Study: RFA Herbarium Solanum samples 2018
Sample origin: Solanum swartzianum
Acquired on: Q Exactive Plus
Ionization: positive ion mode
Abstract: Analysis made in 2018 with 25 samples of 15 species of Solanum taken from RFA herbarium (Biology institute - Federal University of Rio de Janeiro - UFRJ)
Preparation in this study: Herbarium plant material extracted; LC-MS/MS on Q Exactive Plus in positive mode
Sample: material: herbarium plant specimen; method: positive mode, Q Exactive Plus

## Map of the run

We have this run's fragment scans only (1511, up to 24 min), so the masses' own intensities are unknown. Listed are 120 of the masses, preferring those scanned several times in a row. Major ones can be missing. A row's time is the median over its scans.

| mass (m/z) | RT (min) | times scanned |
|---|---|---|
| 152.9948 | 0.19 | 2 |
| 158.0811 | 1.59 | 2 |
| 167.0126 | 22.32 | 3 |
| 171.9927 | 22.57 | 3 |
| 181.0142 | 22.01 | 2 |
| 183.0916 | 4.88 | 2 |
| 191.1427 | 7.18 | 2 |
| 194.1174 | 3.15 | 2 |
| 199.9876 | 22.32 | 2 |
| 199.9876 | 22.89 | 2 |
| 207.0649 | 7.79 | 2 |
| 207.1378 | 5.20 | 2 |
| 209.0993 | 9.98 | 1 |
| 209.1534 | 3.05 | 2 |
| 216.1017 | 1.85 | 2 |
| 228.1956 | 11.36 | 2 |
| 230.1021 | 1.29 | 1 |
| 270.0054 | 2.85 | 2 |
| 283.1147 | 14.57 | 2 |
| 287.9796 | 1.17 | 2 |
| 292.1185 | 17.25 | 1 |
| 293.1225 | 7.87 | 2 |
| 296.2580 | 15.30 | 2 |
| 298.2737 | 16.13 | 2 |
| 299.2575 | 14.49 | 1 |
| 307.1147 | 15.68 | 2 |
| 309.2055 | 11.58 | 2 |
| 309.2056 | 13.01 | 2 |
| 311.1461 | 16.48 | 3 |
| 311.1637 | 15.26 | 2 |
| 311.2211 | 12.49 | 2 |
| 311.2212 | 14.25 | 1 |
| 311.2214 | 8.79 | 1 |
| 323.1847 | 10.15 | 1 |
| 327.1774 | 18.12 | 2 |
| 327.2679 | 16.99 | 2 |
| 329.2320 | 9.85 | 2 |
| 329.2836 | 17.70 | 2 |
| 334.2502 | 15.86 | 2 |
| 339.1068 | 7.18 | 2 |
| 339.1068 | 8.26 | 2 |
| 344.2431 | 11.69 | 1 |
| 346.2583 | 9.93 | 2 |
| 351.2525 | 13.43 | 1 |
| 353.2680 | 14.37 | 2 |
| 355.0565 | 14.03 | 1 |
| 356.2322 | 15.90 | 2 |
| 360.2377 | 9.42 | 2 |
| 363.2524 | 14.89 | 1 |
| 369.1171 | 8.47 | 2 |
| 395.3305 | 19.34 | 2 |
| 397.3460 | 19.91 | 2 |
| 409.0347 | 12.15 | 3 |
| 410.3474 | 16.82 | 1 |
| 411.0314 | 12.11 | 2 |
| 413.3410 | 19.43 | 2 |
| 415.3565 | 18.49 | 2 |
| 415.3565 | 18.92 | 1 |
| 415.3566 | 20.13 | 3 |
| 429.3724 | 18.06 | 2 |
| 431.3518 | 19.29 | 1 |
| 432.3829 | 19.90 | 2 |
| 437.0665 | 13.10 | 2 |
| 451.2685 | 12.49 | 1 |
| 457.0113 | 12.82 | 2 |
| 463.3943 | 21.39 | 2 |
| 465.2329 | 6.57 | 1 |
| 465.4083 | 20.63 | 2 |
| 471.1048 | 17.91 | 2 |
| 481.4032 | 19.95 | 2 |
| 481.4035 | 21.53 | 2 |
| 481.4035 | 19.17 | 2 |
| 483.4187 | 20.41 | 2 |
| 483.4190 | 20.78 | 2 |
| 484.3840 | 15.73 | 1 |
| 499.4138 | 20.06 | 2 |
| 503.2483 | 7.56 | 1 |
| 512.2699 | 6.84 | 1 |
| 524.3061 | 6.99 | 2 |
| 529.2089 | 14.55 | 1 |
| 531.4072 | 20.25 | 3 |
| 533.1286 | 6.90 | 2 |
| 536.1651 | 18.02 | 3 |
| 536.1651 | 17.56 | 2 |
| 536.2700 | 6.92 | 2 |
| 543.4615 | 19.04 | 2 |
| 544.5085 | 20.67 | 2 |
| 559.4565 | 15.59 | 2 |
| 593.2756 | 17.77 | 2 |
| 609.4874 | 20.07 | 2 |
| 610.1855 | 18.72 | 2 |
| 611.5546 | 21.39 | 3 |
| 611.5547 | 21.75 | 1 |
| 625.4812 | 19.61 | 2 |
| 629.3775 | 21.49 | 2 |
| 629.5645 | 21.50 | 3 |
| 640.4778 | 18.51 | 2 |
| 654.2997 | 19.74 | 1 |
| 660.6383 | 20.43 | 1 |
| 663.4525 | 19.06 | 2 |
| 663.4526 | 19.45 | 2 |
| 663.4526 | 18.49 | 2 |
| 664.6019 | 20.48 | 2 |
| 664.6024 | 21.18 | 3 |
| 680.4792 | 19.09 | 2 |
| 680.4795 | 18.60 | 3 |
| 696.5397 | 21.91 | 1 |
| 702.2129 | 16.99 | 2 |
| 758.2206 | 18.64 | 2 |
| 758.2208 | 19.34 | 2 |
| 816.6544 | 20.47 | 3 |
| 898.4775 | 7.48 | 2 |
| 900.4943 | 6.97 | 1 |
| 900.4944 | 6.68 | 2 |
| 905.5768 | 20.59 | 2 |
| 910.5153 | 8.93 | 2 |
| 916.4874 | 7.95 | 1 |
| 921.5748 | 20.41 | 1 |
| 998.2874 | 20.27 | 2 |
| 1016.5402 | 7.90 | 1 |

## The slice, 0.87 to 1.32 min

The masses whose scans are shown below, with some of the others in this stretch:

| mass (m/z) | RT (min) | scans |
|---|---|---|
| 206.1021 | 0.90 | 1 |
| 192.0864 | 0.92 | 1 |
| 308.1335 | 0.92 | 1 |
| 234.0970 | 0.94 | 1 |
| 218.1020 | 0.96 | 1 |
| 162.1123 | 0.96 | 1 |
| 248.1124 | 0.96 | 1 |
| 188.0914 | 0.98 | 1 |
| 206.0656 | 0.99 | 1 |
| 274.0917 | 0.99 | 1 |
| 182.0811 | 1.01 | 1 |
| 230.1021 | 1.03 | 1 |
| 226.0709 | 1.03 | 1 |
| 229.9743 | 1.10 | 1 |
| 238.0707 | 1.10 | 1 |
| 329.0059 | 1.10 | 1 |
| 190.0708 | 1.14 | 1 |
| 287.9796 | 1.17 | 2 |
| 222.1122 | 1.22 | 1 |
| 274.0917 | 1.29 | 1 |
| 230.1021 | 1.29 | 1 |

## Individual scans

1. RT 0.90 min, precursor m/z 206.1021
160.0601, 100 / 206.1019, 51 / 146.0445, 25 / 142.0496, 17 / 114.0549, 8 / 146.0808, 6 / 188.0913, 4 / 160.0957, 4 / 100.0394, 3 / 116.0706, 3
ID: Ion C8H16NO5+, likely [M+H]+ of C8H15NO5; structure open. Likely class: Carboxylic acids and derivatives.
Chance of each structure for C8H15NO5 [M+H]+:
2-(3-hydroxypropylamino)pentanedioic acid, O=C(O)CCC(NCCCO)C(=O)O, p=7%
CC(CC(=O)O)NC(C(=O)O)C(C)O (in silico), p=3%
other, p=90%
Assigned peaks:
206.1019 = C8H16NO5+ precursor
188.0913 = C8H14NO4+ loss of H2O
160.0601 = C6H10NO4+ loss of C2H6O
146.0808 = C6H12NO3+ loss of C2H4O2
146.0445 = C5H8NO4+ loss of C3H8O
142.0496 = C6H8NO3+
114.0549 = C5H8NO2+ loss of C3H8O3

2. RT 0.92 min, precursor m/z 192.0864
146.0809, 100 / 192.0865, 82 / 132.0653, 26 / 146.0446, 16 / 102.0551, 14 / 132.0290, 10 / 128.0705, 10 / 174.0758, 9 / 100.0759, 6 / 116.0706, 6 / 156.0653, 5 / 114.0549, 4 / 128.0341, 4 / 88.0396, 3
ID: Ion C7H14NO5+, likely [M+H]+ of C7H13NO5; structure open. Likely class: Carboxylic acids and derivatives.
Chance of each structure for C7H13NO5 [M+H]+:
2-(3-hydroxypropylamino)butanedioic acid, O=C(O)CC(NCCCO)C(=O)O, p=17%
2-(carboxymethylamino)-4-hydroxypentanoic acid, CC(O)CC(NCC(=O)O)C(=O)O, p=5%
other, p=78%
Assigned peaks:
192.0865 = C7H14NO5+ precursor
174.0758 = C7H12NO4+ loss of H2O
156.0653 = C7H10NO3+ loss of 2 H2O
146.0809 = C6H12NO3+ loss of CH2O2
146.0446 = C5H8NO4+ loss of C2H6O
132.0653 = C5H10NO3+ loss of C2H4O2
132.0290 = C4H6NO4+ loss of C3H8O
128.0705 = C6H10NO2+ loss of CH2O2 + H2O
116.0706 = C5H10NO2+ loss of C2H4O3
114.0549 = C5H8NO2+ loss of C2H6O3
102.0551 = C4H8NO2+ loss of C3H6O3
100.0759 = C5H10NO+ loss of C2H4O4

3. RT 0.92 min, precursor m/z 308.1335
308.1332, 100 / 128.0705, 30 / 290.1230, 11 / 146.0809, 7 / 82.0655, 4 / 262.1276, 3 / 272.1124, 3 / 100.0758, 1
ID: The ion is C12H22NO8+. Likely class: Carboxylic acids and derivatives.
Assigned peaks:
308.1332 = C12H22NO8+ precursor
290.1230 = C12H20NO7+ loss of H2O
272.1124 = C12H18NO6+ loss of 2 H2O
262.1276 = C11H20NO6+ loss of CH2O2
146.0809 = C6H12NO3+ loss of C6H10O5
128.0705 = C6H10NO2+ loss of C6H12O6
82.0655 = C5H8N+

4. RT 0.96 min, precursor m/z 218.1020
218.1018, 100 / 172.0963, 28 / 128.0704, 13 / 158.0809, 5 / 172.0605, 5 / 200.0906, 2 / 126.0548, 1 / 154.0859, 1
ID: Ion C9H16NO5+, likely [M+H]+ of C9H15NO5; structure open. Likely class: Carboxylic acids and derivatives.
Chance of each structure:
CC(C(=O)O)N1CC(O)C(O)C(O)C1CO as [M+H-H2O]+, p=7%
O=C(O)C1CCC(O)C2C(O)C(O)CN12 as [M+H]+, p=6%
other, p=87%
Assigned peaks:
218.1018 = C9H16NO5+ precursor
200.0906 = C9H14NO4+ loss of H2O
172.0963 = C8H14NO3+ loss of CH2O2
172.0605 = C7H10NO4+ loss of C2H6O
158.0809 = C7H12NO3+ loss of C2H4O2
128.0704 = C6H10NO2+ loss of C3H6O3
126.0548 = C6H8NO2+ loss of C3H8O3

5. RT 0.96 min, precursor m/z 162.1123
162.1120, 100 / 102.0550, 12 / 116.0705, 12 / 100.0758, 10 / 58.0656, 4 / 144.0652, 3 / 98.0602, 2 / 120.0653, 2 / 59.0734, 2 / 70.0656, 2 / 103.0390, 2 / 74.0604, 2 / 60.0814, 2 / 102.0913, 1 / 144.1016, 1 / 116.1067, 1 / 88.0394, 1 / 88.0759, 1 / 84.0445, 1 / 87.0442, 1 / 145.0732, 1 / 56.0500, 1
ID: The ion is C7H16NO3+.
Assigned peaks:
162.1120 = C7H16NO3+ precursor
144.1016 = C7H14NO2+ loss of H2O
120.0653 = C4H10NO3+ loss of C3H6
116.1067 = C6H14NO+ loss of CH2O2
116.0705 = C5H10NO2+ loss of C2H6O
103.0390 = C4H7O3+ loss of C3H9N
102.0913 = C5H12NO+ loss of C2H4O2
102.0550 = C4H8NO2+ loss of C3H8O
100.0758 = C5H10NO+ loss of C2H6O2
98.0602 = C5H8NO+
88.0759 = C4H10NO+ loss of C3H6O2
88.0394 = C3H6NO2+ loss of C4H10O
87.0442 = C4H7O2+ loss of C3H9NO
84.0445 = C4H6NO+
74.0604 = C3H8NO+ loss of C4H8O2
70.0656 = C4H8N+ loss of C3H8O3
60.0814 = C3H10N+ loss of C4H6O3
58.0656 = C3H8N+ loss of C4H8O3
56.0500 = C3H6N+ loss of C4H10O3

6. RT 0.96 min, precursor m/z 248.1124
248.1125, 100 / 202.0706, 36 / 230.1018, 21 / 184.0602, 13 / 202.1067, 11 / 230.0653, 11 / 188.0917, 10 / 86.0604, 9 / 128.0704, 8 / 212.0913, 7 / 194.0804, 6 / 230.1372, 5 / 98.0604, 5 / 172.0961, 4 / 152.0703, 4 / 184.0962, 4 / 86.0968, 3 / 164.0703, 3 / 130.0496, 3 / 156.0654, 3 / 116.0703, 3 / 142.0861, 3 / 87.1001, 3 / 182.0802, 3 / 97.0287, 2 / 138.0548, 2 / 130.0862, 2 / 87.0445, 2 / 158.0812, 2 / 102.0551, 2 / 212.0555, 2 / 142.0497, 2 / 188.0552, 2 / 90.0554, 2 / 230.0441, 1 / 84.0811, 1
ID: Ion C10H18NO6+, likely [M+H]+ of C10H17NO6; structure open. Likely class: Carboxylic acids and derivatives.
Assigned peaks:
248.1125 = C10H18NO6+ precursor
230.1018 = C10H16NO5+ loss of H2O
212.0913 = C10H14NO4+ loss of 2 H2O
202.1067 = C9H16NO4+ loss of CH2O2
202.0706 = C8H12NO5+ loss of C2H6O
194.0804 = C10H12NO3+ loss of 3 H2O
188.0917 = C8H14NO4+ loss of C2H4O2
188.0552 = C7H10NO5+ loss of C3H8O
184.0962 = C9H14NO3+ loss of CH2O2 + H2O
184.0602 = C8H10NO4+
182.0802 = C9H12NO3+
172.0961 = C8H14NO3+ loss of C2H4O3
164.0703 = C9H10NO2+
158.0812 = C7H12NO3+ loss of C3H6O3
156.0654 = C7H10NO3+ loss of C3H8O3
152.0703 = C8H10NO2+
142.0861 = C7H12NO2+ loss of C3H6O4
142.0497 = C6H8NO3+ loss of C4H10O3
138.0548 = C7H8NO2+
130.0862 = C6H12NO2+ loss of C4H6O4
130.0496 = C5H8NO3+ loss of C5H10O3
128.0704 = C6H10NO2+ loss of C4H8O4
116.0703 = C5H10NO2+ loss of C5H8O4
102.0551 = C4H8NO2+ loss of C6H10O4
98.0604 = C5H8NO+ loss of C5H10O5
97.0287 = C5H5O2+ loss of C5H13NO4
90.0554 = C3H8NO2+ loss of C7H10O4
87.0445 = C4H7O2+ loss of C6H11NO4
86.0968 = C5H12N+ loss of C5H6O6
86.0604 = C4H8NO+ loss of C6H10O5

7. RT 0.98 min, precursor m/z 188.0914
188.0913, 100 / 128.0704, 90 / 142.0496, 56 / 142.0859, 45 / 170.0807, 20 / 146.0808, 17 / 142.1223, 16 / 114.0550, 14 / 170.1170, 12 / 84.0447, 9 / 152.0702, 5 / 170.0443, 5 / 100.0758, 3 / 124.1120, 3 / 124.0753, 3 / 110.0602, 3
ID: Appears at about the same time as scan 1, and together they fit one molecule, C8H15NO5, as [M+H]+ there and [M+H-H2O]+ here. That would make the ion C8H14NO4+.
Assigned peaks:
188.0913 = C8H14NO4+ precursor
170.0807 = C8H12NO3+ loss of H2O
152.0702 = C8H10NO2+ loss of 2 H2O
146.0808 = C6H12NO3+ loss of C2H2O
142.0859 = C7H12NO2+ loss of CH2O2
142.0496 = C6H8NO3+ loss of C2H6O
128.0704 = C6H10NO2+ loss of C2H4O2
114.0550 = C5H8NO2+ loss of C3H6O2
84.0447 = C4H6NO+ loss of C4H8O3

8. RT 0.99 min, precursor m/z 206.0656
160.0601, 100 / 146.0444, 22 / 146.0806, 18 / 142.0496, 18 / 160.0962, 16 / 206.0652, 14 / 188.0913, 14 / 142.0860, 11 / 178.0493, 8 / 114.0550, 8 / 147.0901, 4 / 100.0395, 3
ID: Ion C7H12NO6+, likely [M+H]+ of C7H11NO6; structure open. Likely class: Carboxylic acids and derivatives.
Assigned peaks:
206.0652 = C7H12NO6+ precursor
160.0601 = C6H10NO4+ loss of CH2O2
146.0444 = C5H8NO4+ loss of C2H4O2
142.0496 = C6H8NO3+ loss of CH2O2 + H2O
114.0550 = C5H8NO2+ loss of C2H4O4

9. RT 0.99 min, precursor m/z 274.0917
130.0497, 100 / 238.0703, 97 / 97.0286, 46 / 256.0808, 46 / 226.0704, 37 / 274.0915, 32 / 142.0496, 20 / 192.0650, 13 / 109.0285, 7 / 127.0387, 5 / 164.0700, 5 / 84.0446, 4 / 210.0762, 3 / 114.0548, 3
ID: The ion is C11H16NO7+. Likely class: Carboxylic acids and derivatives.
Chance of each structure for C11H17NO8 [M+H-H2O]+:
N-Fructosyl pyroglutamate, O=C(O)C1CCC(=O)N1CC1(O)OC(CO)C(O)C1O, p=12%
O=C(O)C1CCC(=O)N1CC1(O)OCC(O)C(O)C1O, p=7%
O=C(CN1C(=O)CCC1C(=O)O)C(O)C(O)C(O)CO, p=4%
other, p=77%
Assigned peaks:
274.0915 = C11H16NO7+ precursor
256.0808 = C11H14NO6+ loss of H2O
238.0703 = C11H12NO5+ loss of 2 H2O
226.0704 = C10H12NO5+ loss of CH4O2
192.0650 = C10H10NO3+
164.0700 = C9H10NO2+ loss of C2H6O5
142.0496 = C6H8NO3+ loss of C5H8O4
130.0497 = C5H8NO3+ loss of C6H8O4
127.0387 = C6H7O3+ loss of C5H9NO4
109.0285 = C6H5O2+ loss of C5H11NO5
97.0286 = C5H5O2+ loss of C6H11NO5
84.0446 = C4H6NO+ loss of C7H10O6

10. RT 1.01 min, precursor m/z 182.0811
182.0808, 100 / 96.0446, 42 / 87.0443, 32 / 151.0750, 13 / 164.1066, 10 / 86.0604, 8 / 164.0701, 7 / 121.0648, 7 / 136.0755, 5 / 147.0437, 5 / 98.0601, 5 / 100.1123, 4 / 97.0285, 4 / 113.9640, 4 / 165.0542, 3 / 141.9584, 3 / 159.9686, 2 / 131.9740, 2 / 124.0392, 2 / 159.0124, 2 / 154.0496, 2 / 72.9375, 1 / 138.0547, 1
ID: The ion is C9H12NO3+.
Assigned peaks:
182.0808 = C9H12NO3+ precursor
165.0542 = C9H9O3+ loss of NH3
164.0701 = C9H10NO2+ loss of H2O
154.0496 = C7H8NO3+ loss of C2H4
147.0437 = C9H7O2+ loss of H2O + NH3
136.0755 = C8H10NO+ loss of CH2O2
124.0392 = C6H6NO2+ loss of C3H6O
121.0648 = C8H9O+ loss of CH3NO2
98.0601 = C5H8NO+ loss of C4H4O2
97.0285 = C5H5O2+ loss of C4H7NO
96.0446 = C5H6NO+ loss of C4H6O2
87.0443 = C4H7O2+ loss of C5H5NO
86.0604 = C4H8NO+ loss of C5H4O2

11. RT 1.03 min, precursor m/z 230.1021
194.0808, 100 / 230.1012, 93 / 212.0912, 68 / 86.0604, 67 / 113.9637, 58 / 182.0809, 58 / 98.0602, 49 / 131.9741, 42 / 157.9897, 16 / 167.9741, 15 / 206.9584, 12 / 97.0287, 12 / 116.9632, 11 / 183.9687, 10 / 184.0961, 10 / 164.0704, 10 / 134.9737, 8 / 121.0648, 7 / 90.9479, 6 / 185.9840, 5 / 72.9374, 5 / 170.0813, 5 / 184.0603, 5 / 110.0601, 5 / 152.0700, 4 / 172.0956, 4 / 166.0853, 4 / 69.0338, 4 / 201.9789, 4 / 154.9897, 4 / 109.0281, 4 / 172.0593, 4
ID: Elutes with scan 6, and together they fit one molecule, C10H17NO6, as [M+H]+ there and [M+H-H2O]+ here. The ion is then C10H16NO5+.
Assigned peaks:
230.1012 = C10H16NO5+ precursor
212.0912 = C10H14NO4+ loss of H2O
194.0808 = C10H12NO3+ loss of 2 H2O
184.0961 = C9H14NO3+ loss of CH2O2
184.0603 = C8H10NO4+ loss of C2H6O
182.0809 = C9H12NO3+ loss of CH4O2
170.0813 = C8H12NO3+ loss of C2H4O2
166.0853 = C9H12NO2+ loss of CH2O2 + H2O
164.0704 = C9H10NO2+
152.0700 = C8H10NO2+ loss of C2H6O3
121.0648 = C8H9O+ loss of C2H7NO4
110.0601 = C6H8NO+ loss of C4H8O4
98.0602 = C5H8NO+ loss of C5H8O4
97.0287 = C5H5O2+ loss of C5H11NO3
86.0604 = C4H8NO+ loss of C6H8O4
69.0338 = C4H5O+ loss of C6H11NO4

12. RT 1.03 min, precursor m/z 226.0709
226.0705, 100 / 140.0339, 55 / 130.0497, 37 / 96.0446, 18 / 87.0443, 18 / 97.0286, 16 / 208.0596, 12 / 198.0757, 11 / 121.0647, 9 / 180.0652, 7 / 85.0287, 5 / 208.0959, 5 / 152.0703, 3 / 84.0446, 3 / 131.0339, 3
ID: The ion is C10H12NO5+.
Assigned peaks:
226.0705 = C10H12NO5+ precursor
208.0596 = C10H10NO4+ loss of H2O
198.0757 = C9H12NO4+ loss of CO
180.0652 = C9H10NO3+ loss of CH2O2
152.0703 = C8H10NO2+ loss of C2H2O3
140.0339 = C6H6NO3+ loss of C4H6O2
131.0339 = C5H7O4+ loss of C5H5NO
130.0497 = C5H8NO3+ loss of C5H4O2
121.0647 = C8H9O+ loss of C2H3NO4
97.0286 = C5H5O2+ loss of C5H7NO3
96.0446 = C5H6NO+ loss of C5H6O4
87.0443 = C4H7O2+ loss of C6H5NO3
85.0287 = C4H5O2+ loss of C6H7NO3
84.0446 = C4H6NO+ loss of C6H6O4

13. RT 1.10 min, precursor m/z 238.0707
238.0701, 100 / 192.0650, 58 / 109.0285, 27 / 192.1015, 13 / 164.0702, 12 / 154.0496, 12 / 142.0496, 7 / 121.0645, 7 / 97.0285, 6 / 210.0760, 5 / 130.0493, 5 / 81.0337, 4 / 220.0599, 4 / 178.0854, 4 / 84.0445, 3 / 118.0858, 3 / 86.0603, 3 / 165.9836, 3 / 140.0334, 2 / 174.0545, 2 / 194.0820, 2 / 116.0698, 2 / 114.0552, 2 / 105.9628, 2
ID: The ion is C11H12NO5+. Likely class: Carboxylic acids and derivatives.
Chance of each structure for C11H11NO5 [M+H]+:
O=C(CN1C(=O)CCC1C(=O)O)c1ccco1, p=12%
O=Cc1ccc(CN2C(=O)CCC2C(=O)O)o1 (in silico), p=9%
other, p=79%
Assigned peaks:
238.0701 = C11H12NO5+ precursor
220.0599 = C11H10NO4+ loss of H2O
210.0760 = C10H12NO4+ loss of CO
192.0650 = C10H10NO3+ loss of CH2O2
164.0702 = C9H10NO2+ loss of C2H2O3
154.0496 = C7H8NO3+ loss of C4H4O2
142.0496 = C6H8NO3+ loss of C5H4O2
130.0493 = C5H8NO3+ loss of C6H4O2
121.0645 = C8H9O+ loss of C3H3NO4
109.0285 = C6H5O2+ loss of C5H7NO3
97.0285 = C5H5O2+ loss of C6H7NO3
86.0603 = C4H8NO+ loss of C7H4O4
84.0445 = C4H6NO+ loss of C7H6O4
81.0337 = C5H5O+ loss of C6H7NO4

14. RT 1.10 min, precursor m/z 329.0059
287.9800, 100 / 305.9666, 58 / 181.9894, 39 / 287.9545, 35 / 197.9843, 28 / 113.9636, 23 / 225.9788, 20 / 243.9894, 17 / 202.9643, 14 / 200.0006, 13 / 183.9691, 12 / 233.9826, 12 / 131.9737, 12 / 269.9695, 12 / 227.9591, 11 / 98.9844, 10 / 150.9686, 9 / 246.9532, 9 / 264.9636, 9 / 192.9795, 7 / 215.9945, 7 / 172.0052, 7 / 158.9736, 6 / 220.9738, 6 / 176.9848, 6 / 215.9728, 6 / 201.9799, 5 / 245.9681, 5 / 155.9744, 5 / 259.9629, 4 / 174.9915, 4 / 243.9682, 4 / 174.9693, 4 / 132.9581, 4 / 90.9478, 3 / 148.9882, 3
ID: Reads as inorganic or metal-containing ion.

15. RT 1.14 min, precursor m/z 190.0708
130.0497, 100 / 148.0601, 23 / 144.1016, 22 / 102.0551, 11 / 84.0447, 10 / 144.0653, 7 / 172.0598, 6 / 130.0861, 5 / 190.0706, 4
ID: Putatively N-acetyl-dl-glutamic acid (C7H11NO5, [M+H]+): CC(=O)NC(CCC(=O)O)C(=O)O. Compound class: Carboxylic acids and derivatives.
Assigned peaks:
190.0706 = C7H12NO5+ precursor
172.0598 = C7H10NO4+ loss of H2O
148.0601 = C5H10NO4+ loss of C2H2O
144.0653 = C6H10NO3+ loss of CH2O2
130.0497 = C5H8NO3+ (*CC(NC(C)=O)C(=O)O)
102.0551 = C4H8NO2+ loss of C3H4O3
84.0447 = C4H6NO+ loss of C3H6O4

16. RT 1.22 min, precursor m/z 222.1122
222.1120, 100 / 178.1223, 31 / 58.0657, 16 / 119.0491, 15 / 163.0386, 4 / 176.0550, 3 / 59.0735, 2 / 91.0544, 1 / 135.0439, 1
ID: The ion is C12H16NO3+.
Chance of each structure for C12H16NO3 [M]+:
C[N+](C)(C)CC(=O)c1ccc(C(=O)O)cc1 (in silico), p=9%
C[N+](C)(C)C(C(=O)O)C(=O)c1ccccc1 (in silico), p=7%
other, p=84%
Assigned peaks:
222.1120 = C12H16NO3+ precursor
178.1223 = C11H16NO+ loss of CO2
163.0386 = C9H7O3+ loss of C3H9N
135.0439 = C8H7O2+ loss of C4H9NO
119.0491 = C8H7O+ loss of C4H9NO2
91.0544 = C7H7+ loss of C5H9NO3
58.0657 = C3H8N+ loss of C9H8O3

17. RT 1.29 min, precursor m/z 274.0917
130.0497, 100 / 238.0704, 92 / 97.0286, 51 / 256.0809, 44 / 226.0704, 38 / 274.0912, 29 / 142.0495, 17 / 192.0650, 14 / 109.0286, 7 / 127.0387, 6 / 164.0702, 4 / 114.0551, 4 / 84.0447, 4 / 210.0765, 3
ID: The ion is C11H16NO7+. Likely class: Carboxylic acids and derivatives.
Chance of each structure for C11H17NO8 [M+H-H2O]+:
N-Fructosyl pyroglutamate, O=C(O)C1CCC(=O)N1CC1(O)OC(CO)C(O)C1O, p=12%
O=C(O)C1CCC(=O)N1CC1(O)OCC(O)C(O)C1O, p=7%
O=C(CN1C(=O)CCC1C(=O)O)C(O)C(O)C(O)CO, p=4%
other, p=77%
Assigned peaks:
274.0912 = C11H16NO7+ precursor
256.0809 = C11H14NO6+ loss of H2O
238.0704 = C11H12NO5+ loss of 2 H2O
226.0704 = C10H12NO5+ loss of CH4O2
192.0650 = C10H10NO3+
164.0702 = C9H10NO2+ loss of C2H6O5
142.0495 = C6H8NO3+ loss of C5H8O4
130.0497 = C5H8NO3+ loss of C6H8O4
127.0387 = C6H7O3+ loss of C5H9NO4
109.0286 = C6H5O2+ loss of C5H11NO5
97.0286 = C5H5O2+ loss of C6H11NO5

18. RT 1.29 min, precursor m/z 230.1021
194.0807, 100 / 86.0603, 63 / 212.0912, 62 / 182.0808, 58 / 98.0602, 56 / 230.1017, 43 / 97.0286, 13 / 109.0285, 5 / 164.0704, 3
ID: The ion is C10H16NO5+.
Chance of each structure for C10H17NO6 [M+H-H2O]+:
1-[(2,3,4,5-tetrahydroxyoxan-2-yl)methyl]pyrrolidin-2-one, O=C1CCCN1CC1(O)OCC(O)C(O)C1O, p=21%
O=C1CCCN1CC1(O)OC(CO)C(O)C1O (in silico), p=8%
other, p=71%
Assigned peaks:
230.1017 = C10H16NO5+ precursor
212.0912 = C10H14NO4+ loss of H2O
194.0807 = C10H12NO3+ loss of 2 H2O
182.0808 = C9H12NO3+ loss of CH4O2
109.0285 = C6H5O2+ loss of C4H11NO3
98.0602 = C5H8NO+ loss of C5H8O4
97.0286 = C5H5O2+ loss of C5H11NO3
86.0603 = C4H8NO+ loss of C6H8O4

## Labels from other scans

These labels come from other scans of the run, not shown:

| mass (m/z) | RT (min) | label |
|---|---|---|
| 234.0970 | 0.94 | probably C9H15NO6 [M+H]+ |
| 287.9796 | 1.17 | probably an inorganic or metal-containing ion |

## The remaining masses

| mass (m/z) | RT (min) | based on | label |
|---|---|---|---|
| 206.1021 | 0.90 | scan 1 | probably C8H15NO5 [M+H]+ |
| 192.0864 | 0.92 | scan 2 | probably C7H13NO5 [M+H]+ |
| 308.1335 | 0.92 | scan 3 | C12H22NO8+ |
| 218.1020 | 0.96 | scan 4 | probably C9H15NO5 [M+H]+ |
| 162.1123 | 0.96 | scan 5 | C7H16NO3+ |
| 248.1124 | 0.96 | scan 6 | probably C10H17NO6 [M+H]+ |
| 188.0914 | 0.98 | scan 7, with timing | probably [M+H-H2O]+ of the molecule that gives 206.1021 (C8H15NO5) |
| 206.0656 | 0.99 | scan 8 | probably C7H11NO6 [M+H]+ |
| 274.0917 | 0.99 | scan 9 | C11H16NO7+ |
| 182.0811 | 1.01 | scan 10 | C9H12NO3+ |
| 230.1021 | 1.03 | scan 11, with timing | probably [M+H-H2O]+ of the molecule that gives 248.1124 (C10H17NO6) |
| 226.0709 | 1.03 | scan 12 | C10H12NO5+ |
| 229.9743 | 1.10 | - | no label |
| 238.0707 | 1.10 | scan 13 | C11H12NO5+ |
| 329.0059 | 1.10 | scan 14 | probably an inorganic or metal-containing ion |
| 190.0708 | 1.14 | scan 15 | putatively N-acetyl-dl-glutamic acid, C7H11NO5 [M+H]+ |
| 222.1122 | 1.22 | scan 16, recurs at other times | C12H16NO3+ (perhaps background, or a peak's tail) |
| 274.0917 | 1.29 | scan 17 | C11H16NO7+ |
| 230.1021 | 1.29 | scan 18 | C10H16NO5+ |

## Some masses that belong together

- At 0.90 min, 2 masses probably come from one molecule, C8H15NO5: 206.1021 [M+H]+ and 188.0914 [M+H-H2O]+.
- At 0.96 min, 2 masses probably come from one molecule, C10H17NO6: 248.1124 [M+H]+ and 230.1021 [M+H-H2O]+.